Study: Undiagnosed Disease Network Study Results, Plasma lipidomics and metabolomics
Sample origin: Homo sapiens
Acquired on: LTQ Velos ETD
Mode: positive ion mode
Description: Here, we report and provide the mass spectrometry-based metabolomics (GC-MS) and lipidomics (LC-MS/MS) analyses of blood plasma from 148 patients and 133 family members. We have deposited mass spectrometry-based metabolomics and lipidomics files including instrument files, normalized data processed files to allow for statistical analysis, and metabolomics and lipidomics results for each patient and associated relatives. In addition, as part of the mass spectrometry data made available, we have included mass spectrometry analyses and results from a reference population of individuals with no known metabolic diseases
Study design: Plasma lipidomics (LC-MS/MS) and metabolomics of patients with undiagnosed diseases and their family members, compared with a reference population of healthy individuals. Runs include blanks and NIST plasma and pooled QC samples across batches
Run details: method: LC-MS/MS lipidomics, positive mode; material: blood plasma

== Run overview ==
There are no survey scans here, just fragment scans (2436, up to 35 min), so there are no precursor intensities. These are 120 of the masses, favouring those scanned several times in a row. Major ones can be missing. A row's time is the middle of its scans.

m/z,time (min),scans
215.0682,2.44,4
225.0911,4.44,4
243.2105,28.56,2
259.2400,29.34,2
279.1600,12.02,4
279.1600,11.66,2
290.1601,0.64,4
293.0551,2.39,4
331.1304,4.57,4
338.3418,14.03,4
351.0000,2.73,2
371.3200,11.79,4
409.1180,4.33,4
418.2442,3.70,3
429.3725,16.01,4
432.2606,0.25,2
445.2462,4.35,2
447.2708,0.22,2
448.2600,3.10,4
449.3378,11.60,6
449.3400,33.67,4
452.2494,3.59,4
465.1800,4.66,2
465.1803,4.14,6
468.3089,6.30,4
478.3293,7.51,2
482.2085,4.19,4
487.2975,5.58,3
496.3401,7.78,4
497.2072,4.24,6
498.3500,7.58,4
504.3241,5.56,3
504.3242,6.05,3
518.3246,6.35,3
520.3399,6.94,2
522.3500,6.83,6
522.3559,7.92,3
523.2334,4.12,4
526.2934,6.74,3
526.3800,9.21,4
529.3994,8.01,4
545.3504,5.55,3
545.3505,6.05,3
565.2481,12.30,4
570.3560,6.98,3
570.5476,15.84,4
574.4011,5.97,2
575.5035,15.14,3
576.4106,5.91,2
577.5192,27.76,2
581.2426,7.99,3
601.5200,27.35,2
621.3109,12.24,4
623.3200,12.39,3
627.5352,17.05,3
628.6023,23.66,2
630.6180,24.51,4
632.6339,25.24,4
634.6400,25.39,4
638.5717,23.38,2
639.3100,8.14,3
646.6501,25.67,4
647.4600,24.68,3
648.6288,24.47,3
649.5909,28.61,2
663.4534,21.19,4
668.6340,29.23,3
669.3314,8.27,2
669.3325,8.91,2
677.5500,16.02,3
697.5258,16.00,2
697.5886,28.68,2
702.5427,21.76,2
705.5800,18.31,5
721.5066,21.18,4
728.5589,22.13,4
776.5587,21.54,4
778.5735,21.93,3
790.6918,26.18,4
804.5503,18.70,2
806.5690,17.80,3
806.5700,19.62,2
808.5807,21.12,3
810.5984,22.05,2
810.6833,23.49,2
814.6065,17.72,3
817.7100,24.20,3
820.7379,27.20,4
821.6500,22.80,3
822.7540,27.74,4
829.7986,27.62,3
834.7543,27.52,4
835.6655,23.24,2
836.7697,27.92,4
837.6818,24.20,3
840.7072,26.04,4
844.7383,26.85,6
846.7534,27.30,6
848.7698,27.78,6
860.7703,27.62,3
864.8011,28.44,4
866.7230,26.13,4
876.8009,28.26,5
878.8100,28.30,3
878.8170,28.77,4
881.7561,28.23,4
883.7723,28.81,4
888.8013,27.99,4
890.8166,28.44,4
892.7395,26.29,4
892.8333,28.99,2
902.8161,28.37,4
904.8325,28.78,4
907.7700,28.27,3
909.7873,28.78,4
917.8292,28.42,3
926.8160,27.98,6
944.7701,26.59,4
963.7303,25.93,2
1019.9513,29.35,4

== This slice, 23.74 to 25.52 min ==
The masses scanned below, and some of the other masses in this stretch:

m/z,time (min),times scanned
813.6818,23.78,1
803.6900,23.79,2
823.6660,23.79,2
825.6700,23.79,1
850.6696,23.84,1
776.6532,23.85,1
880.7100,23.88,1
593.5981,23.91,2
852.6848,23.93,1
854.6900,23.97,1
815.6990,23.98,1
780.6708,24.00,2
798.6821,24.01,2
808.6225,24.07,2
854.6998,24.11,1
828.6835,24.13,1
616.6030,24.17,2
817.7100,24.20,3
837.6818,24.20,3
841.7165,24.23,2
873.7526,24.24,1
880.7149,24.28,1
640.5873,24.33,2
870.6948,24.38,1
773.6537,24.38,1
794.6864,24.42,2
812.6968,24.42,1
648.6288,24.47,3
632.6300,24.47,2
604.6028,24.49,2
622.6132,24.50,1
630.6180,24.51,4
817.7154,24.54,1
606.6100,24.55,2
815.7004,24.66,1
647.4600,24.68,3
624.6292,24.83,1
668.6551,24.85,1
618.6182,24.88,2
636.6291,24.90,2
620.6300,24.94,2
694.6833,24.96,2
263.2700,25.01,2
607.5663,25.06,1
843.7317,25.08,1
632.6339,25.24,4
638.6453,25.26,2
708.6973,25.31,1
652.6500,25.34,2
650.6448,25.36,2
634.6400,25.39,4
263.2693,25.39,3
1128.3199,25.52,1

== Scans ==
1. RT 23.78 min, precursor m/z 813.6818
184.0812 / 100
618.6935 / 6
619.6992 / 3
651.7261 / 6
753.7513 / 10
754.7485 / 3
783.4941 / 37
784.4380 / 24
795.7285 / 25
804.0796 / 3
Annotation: Composition C47H94N2O6P+; not identified further. This scan alone may not settle the call.

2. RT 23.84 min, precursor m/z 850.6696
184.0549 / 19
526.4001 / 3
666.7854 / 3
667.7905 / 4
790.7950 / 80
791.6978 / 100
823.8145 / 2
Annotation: Ion formula probably C50H93NO7P+. This scan alone may not settle the call.

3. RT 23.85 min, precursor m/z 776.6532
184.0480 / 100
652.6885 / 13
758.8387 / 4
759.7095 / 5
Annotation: Ion formula probably C44H91NO7P+.

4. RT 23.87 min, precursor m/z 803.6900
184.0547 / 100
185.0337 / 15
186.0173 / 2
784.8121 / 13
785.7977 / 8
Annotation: Ion formula probably C46H94N2O6P+. The selected precursor is its M+2 isotope peak.

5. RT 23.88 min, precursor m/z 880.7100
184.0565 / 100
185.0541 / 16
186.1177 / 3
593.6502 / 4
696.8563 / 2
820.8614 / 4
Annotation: Ion formula probably C52H99NO7P+. This scan alone may not settle the call.

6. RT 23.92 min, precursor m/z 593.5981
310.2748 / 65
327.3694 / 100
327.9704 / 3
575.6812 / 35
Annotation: Composition C38H77N2O2+; not identified further. This scan alone may not settle the call. Much of the strong signal is not assigned to this ion.

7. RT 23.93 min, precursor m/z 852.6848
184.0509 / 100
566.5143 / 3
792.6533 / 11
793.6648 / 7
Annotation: Ion formula probably C50H95NO7P+. This scan alone may not settle the call.

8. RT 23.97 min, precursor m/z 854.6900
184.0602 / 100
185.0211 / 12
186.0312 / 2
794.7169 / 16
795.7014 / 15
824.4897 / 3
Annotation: A weak lead: PC O-42:4, C50H94NO7P, [M+H]+. The selected precursor is its M+2 isotope peak. (p = 0.60)

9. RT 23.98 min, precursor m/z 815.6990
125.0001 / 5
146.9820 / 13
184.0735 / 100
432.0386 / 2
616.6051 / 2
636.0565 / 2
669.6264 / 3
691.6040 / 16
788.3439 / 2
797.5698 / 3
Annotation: Fragment formulas: 691.6040 C40H84O6P+, 184.0735 C5H15NO4P+, 125.0001 C2H6O4P+. [M+H]+ of SM 42:1;O2, C47H95N2O6P. (p = 0.96)

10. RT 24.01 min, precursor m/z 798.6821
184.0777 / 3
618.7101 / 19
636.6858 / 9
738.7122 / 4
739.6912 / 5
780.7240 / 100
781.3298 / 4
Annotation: Ion formula probably C47H92NO8+. This scan alone may not settle the call. Much of the strong signal is not assigned to this ion.

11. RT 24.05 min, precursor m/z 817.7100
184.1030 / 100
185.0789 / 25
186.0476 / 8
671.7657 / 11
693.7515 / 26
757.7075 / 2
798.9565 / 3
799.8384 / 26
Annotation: Ion formula probably C47H98N2O6P+. This scan alone may not settle the call.

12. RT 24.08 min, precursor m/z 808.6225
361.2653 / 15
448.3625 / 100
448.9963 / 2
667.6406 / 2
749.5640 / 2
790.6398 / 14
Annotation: Composition C47H87NO7P+; not identified further. This scan alone may not settle the call.

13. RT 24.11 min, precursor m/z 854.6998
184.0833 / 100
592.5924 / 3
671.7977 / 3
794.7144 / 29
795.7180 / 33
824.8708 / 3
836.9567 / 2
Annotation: Ion formula probably C50H97NO7P+. This scan alone may not settle the call.

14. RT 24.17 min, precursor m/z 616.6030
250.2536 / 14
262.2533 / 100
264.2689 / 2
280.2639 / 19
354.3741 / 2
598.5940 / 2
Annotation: Peaks explained: 280.2639 C18H34NO+, 262.2533 C18H32N+, 250.2536 C17H32N+. Composition C41H78NO2+; not identified further. (p = 0.99) Likely class: Fatty Acyls.

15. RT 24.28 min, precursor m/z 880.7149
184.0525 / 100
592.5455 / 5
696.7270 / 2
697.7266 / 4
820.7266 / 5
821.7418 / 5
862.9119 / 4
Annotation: Probably PC O-44:4, C52H98NO7P, as [M+H]+. This scan alone may not settle the call. (p = 0.75)

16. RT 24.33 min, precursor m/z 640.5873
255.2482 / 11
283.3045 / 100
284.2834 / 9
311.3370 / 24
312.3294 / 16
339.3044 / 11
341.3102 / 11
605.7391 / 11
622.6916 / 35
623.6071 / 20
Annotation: Ion formula probably C39H78NO5+. Much of the strong signal is not assigned to this ion.

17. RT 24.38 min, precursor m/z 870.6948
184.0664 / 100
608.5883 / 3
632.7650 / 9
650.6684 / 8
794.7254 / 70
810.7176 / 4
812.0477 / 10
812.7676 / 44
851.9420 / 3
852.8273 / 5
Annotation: Ion formula probably C50H97NO8P+.

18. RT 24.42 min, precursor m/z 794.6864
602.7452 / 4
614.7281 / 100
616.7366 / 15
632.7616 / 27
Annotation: Composition C48H92NO7+; not identified further. This scan alone may not settle the call. Much of the strong signal is not assigned to this ion.

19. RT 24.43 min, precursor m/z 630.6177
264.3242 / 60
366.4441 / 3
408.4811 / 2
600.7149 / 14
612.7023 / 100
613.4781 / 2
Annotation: Composition C42H80NO2+; not identified further. This scan alone may not settle the call. Much of the strong signal is not assigned to this ion.

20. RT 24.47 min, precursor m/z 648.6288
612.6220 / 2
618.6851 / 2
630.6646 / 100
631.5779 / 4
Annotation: Ion formula probably C42H82NO3+. This scan alone may not settle the call. Much of the strong signal is not assigned to this ion.

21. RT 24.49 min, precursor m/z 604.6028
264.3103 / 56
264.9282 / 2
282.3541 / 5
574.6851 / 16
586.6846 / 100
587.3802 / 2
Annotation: Composition C40H78NO2+; not identified further. This scan alone may not settle the call. Much of the strong signal is not assigned to this ion.

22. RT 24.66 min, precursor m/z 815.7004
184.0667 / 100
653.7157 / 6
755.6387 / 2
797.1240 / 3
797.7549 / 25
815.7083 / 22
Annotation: Ion formula probably C47H96N2O6P+. This scan alone may not settle the call. Much of the strong signal is not assigned to this ion.

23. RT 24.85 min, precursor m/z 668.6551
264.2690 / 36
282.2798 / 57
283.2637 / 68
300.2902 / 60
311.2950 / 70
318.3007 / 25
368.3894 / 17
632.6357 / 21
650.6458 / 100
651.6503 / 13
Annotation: Mass differences fit H2O to 650.6458, 2 H2O to 632.6357. Peaks explained: 650.6458 C42H84NO3+, 311.2950 C20H39O2+, 300.2902 C18H38NO2+, 283.2637 C18H35O2+. Probably Cer 42:0;O3, C42H85NO4, as [M+H]+. (p = 0.75)

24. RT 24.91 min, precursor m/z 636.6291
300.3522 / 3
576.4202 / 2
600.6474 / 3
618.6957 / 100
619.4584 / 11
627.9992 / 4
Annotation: Ion formula probably C41H82NO3+. Much of the strong signal is not assigned to this ion.

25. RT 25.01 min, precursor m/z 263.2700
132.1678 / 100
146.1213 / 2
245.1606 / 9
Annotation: Ion formula probably C14H35N2O2+. This scan alone may not settle the call. Much of the strong signal is not assigned to this ion.

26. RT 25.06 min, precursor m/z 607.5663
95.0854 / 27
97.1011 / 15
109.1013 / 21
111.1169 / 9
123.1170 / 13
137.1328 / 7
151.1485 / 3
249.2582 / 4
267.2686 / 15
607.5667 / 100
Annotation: Assigned product ions: 267.2686 C18H35O+, 109.1013 C8H13+, 97.1011 C7H13+, 95.0854 C7H11+. Composition C39H75O4+; not identified further. (p = 1.00) Likely class: Glycerolipids.

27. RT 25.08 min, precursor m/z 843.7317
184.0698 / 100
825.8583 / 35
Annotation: Ion formula probably C49H100N2O6P+.

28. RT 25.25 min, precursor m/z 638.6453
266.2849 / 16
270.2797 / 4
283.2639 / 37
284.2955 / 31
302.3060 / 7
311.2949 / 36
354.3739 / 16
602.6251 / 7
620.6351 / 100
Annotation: Mass differences fit H2O to 620.6351. Fragments: 620.6351 C41H82NO2+, 354.3739 C23H48NO+, 311.2949 C20H39O2+, 284.2955 C18H38NO+, 283.2639 C18H35O2+, 266.2849 C18H36N+. Probably Cer 41:0;O2, C41H83NO3, as [M+H]+. (p = 0.79)

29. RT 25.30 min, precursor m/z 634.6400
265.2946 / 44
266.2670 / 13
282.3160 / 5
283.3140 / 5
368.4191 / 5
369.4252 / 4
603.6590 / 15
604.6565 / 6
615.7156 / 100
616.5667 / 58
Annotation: Composition C42H82NO2+; not identified further. The selected precursor is its M+2 isotope peak.

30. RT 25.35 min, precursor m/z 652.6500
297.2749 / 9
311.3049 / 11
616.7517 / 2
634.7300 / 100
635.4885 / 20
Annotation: Ion formula probably C42H84NO3+. The selected precursor is its M+2 isotope peak.

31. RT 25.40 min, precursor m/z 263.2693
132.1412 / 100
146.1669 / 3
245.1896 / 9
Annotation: Ion formula probably C14H35N2O2+. This scan alone may not settle the call. Much of the strong signal is not assigned to this ion.

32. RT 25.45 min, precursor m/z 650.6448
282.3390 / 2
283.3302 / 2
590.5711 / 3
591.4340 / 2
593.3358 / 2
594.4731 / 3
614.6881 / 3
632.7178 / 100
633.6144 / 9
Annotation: Composition C42H84NO3+; not identified further. This scan alone may not settle the call. Much of the strong signal is not assigned to this ion.

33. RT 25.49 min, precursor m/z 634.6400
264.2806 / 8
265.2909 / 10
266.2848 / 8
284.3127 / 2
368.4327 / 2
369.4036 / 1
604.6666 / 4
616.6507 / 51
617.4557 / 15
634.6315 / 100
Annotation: Ion formula probably C42H82NO2+. The selected precursor is its M+2 isotope peak.

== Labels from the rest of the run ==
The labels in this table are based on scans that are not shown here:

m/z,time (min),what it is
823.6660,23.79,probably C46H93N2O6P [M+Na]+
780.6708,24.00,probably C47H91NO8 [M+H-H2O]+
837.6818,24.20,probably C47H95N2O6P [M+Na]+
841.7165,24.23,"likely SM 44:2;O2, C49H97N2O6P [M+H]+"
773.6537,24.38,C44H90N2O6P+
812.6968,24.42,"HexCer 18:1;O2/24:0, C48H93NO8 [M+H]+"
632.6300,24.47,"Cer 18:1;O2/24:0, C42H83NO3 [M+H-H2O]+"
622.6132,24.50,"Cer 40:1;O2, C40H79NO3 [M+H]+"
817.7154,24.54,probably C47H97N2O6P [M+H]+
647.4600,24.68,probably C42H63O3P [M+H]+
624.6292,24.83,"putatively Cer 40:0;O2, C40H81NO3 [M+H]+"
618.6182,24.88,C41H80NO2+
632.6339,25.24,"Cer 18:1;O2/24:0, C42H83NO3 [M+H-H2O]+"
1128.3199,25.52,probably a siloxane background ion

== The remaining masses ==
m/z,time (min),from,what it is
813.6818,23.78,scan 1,probably C47H94N2O6P+
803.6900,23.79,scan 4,perhaps an isotope peak of C46H94N2O6P+
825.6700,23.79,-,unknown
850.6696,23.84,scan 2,tentatively C50H93NO7P+
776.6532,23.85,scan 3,tentatively C44H91NO7P+
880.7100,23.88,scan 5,tentatively C52H99NO7P+
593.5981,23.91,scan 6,probably C38H77N2O2+ (the spectrum may be mixed)
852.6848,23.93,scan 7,tentatively C50H95NO7P+
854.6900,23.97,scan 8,perhaps an isotope peak of C50H95NO7P+
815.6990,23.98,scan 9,"SM 42:1;O2, C47H95N2O6P [M+H]+"
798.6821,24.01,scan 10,tentatively C47H92NO8+ (the spectrum may be mixed)
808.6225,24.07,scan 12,probably C47H87NO7P+
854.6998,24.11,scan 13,tentatively C50H97NO7P+
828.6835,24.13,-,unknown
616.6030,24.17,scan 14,C41H78NO2+
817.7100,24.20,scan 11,tentatively C47H98N2O6P+
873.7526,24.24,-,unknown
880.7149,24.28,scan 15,"likely PC O-44:4, C52H98NO7P [M+H]+"
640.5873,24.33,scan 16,tentatively C39H78NO5+ (the spectrum may be mixed)
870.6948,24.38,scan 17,tentatively C50H97NO8P+
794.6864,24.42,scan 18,probably C48H92NO7+ (the spectrum may be mixed)
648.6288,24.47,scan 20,tentatively C42H82NO3+ (the spectrum may be mixed)
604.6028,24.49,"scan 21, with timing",probably [M+H-H2O]+ of the molecule that gives 622.6132 (Cer 40:1;O2)
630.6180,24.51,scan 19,probably C42H80NO2+ (the spectrum may be mixed)
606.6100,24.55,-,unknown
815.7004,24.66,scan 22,tentatively C47H96N2O6P+ (the spectrum may be mixed)
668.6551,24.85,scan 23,"likely Cer 42:0;O3, C42H85NO4 [M+H]+"
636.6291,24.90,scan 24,tentatively C41H82NO3+ (the spectrum may be mixed)
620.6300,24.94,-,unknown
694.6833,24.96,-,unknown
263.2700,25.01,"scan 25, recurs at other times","tentatively C14H35N2O2+ (the spectrum may be mixed) (perhaps background, or a peak's tail)"
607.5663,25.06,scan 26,C39H75O4+
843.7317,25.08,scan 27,tentatively C49H100N2O6P+
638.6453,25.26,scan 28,"likely Cer 41:0;O2, C41H83NO3 [M+H]+"
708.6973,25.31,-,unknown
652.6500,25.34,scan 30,perhaps an isotope peak of C42H84NO3+
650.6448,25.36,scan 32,probably C42H84NO3+ (the spectrum may be mixed)
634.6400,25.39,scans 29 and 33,perhaps an isotope peak of C42H82NO2+
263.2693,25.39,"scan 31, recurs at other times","tentatively C14H35N2O2+ (the spectrum may be mixed) (perhaps background, or a peak's tail)"

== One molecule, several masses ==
- At 24.50 min, 2 masses probably come from one molecule, Cer 40:1;O2 (C40H79NO3): 622.6132 [M+H]+ and 604.6028 [M+H-H2O]+.